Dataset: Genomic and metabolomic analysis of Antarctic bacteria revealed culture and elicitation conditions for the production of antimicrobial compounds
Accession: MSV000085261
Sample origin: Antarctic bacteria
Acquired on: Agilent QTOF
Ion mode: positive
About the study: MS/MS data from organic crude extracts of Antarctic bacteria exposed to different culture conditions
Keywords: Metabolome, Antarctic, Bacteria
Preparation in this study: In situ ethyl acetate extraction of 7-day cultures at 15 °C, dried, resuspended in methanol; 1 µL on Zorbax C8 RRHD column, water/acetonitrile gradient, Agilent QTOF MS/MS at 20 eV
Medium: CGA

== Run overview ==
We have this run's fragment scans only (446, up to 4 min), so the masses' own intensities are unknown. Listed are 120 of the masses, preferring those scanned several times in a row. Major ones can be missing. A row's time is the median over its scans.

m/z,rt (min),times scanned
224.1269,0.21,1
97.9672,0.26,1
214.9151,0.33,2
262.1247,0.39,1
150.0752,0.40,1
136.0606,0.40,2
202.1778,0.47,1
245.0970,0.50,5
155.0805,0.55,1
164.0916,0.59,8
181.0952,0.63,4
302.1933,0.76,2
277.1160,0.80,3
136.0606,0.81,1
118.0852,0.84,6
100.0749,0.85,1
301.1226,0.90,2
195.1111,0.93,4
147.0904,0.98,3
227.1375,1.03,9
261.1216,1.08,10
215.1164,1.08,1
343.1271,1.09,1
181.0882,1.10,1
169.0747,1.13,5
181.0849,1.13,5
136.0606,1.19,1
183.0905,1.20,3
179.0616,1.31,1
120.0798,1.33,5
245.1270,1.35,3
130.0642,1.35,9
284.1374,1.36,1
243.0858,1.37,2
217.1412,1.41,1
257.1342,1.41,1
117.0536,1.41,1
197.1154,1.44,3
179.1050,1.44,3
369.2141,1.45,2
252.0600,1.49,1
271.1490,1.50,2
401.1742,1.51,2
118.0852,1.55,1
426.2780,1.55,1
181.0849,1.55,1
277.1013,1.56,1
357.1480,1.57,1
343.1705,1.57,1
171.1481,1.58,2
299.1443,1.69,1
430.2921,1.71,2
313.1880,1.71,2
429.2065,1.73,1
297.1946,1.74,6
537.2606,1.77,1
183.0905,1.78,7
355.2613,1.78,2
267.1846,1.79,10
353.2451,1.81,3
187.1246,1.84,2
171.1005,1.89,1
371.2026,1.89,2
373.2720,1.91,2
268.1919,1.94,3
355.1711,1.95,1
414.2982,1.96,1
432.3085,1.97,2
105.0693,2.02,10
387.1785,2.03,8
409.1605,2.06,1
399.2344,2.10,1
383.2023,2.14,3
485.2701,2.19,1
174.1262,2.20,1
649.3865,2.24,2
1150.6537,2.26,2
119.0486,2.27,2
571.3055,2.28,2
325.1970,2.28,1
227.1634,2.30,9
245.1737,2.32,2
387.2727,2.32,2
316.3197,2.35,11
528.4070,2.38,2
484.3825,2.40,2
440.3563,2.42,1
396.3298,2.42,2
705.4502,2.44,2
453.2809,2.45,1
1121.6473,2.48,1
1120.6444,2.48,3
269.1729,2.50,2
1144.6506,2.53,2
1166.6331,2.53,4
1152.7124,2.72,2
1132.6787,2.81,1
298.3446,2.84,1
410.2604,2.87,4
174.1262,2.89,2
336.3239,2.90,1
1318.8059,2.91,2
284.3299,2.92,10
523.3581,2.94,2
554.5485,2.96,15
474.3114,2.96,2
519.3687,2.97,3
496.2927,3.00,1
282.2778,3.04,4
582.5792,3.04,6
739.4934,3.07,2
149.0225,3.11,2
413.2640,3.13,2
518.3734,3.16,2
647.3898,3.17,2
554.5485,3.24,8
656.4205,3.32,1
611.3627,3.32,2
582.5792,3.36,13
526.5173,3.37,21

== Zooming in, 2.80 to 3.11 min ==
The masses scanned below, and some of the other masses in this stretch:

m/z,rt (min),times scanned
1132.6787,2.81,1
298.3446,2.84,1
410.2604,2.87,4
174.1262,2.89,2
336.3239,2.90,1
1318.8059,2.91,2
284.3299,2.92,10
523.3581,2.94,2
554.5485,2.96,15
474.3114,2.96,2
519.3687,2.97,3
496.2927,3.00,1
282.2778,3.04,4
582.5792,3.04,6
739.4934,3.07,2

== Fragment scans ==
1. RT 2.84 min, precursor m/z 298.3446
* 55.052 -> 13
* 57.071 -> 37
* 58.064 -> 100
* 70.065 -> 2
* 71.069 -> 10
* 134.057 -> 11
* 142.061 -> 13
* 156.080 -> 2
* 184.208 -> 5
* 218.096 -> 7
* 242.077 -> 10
The ion is C20H44N+. Class: Organonitrogen compounds. A better scan would help confirm this.
Peaks: 57.071 C4H9+; 58.064 C3H8N+

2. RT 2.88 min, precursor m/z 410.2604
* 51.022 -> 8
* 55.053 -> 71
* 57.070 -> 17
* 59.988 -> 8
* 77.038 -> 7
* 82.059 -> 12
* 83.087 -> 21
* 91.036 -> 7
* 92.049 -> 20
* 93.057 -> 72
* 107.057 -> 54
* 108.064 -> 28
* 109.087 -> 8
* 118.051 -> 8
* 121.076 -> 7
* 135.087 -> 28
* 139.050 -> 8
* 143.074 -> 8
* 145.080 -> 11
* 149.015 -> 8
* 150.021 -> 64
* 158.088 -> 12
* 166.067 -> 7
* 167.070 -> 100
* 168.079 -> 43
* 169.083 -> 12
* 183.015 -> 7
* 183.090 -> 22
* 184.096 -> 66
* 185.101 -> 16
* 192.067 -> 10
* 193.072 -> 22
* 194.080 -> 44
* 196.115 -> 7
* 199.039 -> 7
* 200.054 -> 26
Low-mass fragments fit 108.064 C3H10NO3+, 92.049 C6H6N+, 83.087 C6H11+, 57.070 C4H9+, 55.053 C4H7+.

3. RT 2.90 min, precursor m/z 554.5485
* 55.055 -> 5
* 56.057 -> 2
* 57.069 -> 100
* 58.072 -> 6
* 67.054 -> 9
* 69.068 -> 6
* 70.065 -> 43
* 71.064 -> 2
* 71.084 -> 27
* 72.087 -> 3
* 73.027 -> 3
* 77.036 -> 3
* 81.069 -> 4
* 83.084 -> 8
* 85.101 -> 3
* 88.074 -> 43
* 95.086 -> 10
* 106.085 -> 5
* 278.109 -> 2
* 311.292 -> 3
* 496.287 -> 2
Ion formula probably C35H72NO3+.
Peaks: 55.055 C4H7+; 57.069 C4H9+; 67.054 C5H7+; 71.084 C5H11+; 83.084 C6H11+; 95.086 C7H11+

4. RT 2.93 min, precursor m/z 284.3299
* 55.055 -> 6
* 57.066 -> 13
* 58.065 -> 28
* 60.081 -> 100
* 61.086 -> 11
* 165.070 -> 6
Likely cetrimonium, CCCCCCCCCCCCCCCC[N+](C)(C)C or a close isomer (C19H42N, [M]+). Class: Organonitrogen compounds.
Peaks: 55.055 C4H7+; 58.065 C3H8N+; 60.081 C3H10N+

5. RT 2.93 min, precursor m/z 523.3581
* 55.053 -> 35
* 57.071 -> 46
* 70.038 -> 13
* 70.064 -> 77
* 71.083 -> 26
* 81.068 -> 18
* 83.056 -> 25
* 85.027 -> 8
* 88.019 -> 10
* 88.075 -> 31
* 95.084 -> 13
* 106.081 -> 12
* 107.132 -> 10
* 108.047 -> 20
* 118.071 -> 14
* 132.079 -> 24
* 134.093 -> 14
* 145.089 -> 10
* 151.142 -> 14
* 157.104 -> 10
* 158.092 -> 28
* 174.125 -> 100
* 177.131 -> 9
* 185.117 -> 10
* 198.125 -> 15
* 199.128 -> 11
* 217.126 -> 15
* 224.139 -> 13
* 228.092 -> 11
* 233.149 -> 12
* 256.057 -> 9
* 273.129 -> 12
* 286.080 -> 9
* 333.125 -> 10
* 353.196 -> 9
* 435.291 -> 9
Low-mass fragments fit 88.075 C4H10NO+, 70.064 C4H8N+, 57.071 C4H9+, 55.053 C4H7+.

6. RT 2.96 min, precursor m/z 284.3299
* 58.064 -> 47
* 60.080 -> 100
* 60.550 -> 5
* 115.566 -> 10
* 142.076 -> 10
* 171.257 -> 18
The ion is C19H42N+. Class: Organonitrogen compounds.
Peaks: 58.064 C3H8N+; 60.080 C3H10N+

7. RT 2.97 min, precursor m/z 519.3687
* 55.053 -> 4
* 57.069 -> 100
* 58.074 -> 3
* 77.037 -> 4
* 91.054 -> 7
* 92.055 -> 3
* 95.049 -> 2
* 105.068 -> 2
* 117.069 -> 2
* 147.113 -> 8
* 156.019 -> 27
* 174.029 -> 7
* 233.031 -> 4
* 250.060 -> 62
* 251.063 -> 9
Low-mass fragments fit 91.054 C7H7+, 57.069 C4H9+.

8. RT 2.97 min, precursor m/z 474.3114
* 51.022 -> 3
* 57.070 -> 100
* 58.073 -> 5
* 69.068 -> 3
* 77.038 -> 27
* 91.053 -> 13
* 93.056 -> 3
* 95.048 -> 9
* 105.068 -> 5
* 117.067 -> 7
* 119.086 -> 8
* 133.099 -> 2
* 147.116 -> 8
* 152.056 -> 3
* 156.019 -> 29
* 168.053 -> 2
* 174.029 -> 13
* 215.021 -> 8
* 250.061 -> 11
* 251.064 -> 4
Ion formula probably C28H45NO3P+. Class: Benzene and substituted derivatives.
Peaks: 57.070 C4H9+; 77.038 C6H5+; 91.053 C7H7+; 105.068 C8H9+; 119.086 C9H11+; 147.116 C11H15+; 174.029 C6H9NO3P+; 250.061 C12H13NO3P+
Ranked candidates for C28H44NO3P [M+H]+: CC(C)(C)c1ccc(OP(N)(=O)Oc2ccc(C(C)(C)C)cc2C(C)(C)C)c(C(C)(C)C)c1 (in silico) 0.15; something else 0.85

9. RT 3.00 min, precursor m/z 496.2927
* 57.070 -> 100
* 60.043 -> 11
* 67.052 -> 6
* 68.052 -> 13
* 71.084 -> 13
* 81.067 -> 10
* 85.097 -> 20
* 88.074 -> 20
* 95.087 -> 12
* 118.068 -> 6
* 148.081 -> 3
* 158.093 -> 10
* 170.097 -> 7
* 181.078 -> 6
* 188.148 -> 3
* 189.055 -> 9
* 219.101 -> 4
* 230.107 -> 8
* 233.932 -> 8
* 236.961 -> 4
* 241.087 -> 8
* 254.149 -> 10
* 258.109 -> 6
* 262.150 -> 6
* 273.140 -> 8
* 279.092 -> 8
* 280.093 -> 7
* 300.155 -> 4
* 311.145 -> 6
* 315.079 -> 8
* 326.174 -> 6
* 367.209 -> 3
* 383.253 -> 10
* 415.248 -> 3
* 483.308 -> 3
Ion formula probably C28H44NNaO3P+. Another ion of the same compound would help confirm this.
Peaks: 57.070 C4H9+; 158.093 C9H13NNa+; 170.097 C12H12N+

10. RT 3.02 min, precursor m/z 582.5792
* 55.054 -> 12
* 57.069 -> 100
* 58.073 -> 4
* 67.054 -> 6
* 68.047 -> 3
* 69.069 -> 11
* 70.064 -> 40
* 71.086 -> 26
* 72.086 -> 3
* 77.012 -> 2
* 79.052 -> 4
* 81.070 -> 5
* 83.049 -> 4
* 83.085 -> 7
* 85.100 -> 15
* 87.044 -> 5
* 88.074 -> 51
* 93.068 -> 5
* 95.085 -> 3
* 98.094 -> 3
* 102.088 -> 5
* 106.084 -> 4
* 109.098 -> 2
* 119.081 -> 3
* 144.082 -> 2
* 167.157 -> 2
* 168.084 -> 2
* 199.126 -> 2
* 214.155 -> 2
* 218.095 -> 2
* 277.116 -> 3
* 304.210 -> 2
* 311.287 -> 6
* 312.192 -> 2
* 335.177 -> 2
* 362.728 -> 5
Candidate ion formulas, none certain: C37H76NO3+ 0.77. Top candidate: [M+H]+ of C37H75NO3. If C37H76NO3+: fragment formulas: 93.068 C7H9+, 88.074 C4H10NO+, 87.044 C4H7O2+, 85.100 C6H13+, 83.085 C6H11+, 81.070 C6H9+, 71.086 C5H11+, 70.064 C4H8N+, 69.069 C5H9+, 67.054 C5H7+, 57.069 C4H9+, 55.054 C4H7+.

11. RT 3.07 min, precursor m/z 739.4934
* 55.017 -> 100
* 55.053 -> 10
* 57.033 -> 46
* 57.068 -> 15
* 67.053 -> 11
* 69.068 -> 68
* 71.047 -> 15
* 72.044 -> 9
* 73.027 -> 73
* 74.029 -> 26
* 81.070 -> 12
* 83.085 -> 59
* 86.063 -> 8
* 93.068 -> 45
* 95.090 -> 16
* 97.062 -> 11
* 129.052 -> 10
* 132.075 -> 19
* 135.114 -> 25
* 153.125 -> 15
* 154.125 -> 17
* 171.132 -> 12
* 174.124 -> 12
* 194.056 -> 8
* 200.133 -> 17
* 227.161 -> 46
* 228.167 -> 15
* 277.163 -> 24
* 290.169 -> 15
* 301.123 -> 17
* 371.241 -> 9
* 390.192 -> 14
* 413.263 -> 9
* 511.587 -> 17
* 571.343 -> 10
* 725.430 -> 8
Low-mass fragments fit 83.085 C6H11+, 81.070 C6H9+, 73.027 C3H5O2+, 72.044 C3H6NO+, 57.033 C3H5O+, 55.053 C4H7+, 55.017 C3H3O+.

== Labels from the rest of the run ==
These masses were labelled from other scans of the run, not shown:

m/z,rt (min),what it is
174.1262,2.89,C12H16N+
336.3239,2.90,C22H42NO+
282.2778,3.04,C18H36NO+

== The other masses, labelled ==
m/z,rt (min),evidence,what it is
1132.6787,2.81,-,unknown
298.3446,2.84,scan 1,probably C20H44N+
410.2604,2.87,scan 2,unknown
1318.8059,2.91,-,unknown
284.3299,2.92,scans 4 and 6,"likely cetrimonium or an isomer, C19H42N [M]+, usually a lab contaminant"
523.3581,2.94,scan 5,unknown
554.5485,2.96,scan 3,tentatively C35H72NO3+
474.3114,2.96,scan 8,tentatively C28H45NO3P+
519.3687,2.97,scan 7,unknown
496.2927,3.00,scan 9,tentatively C28H44NNaO3P+
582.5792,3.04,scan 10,unknown
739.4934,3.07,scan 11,unknown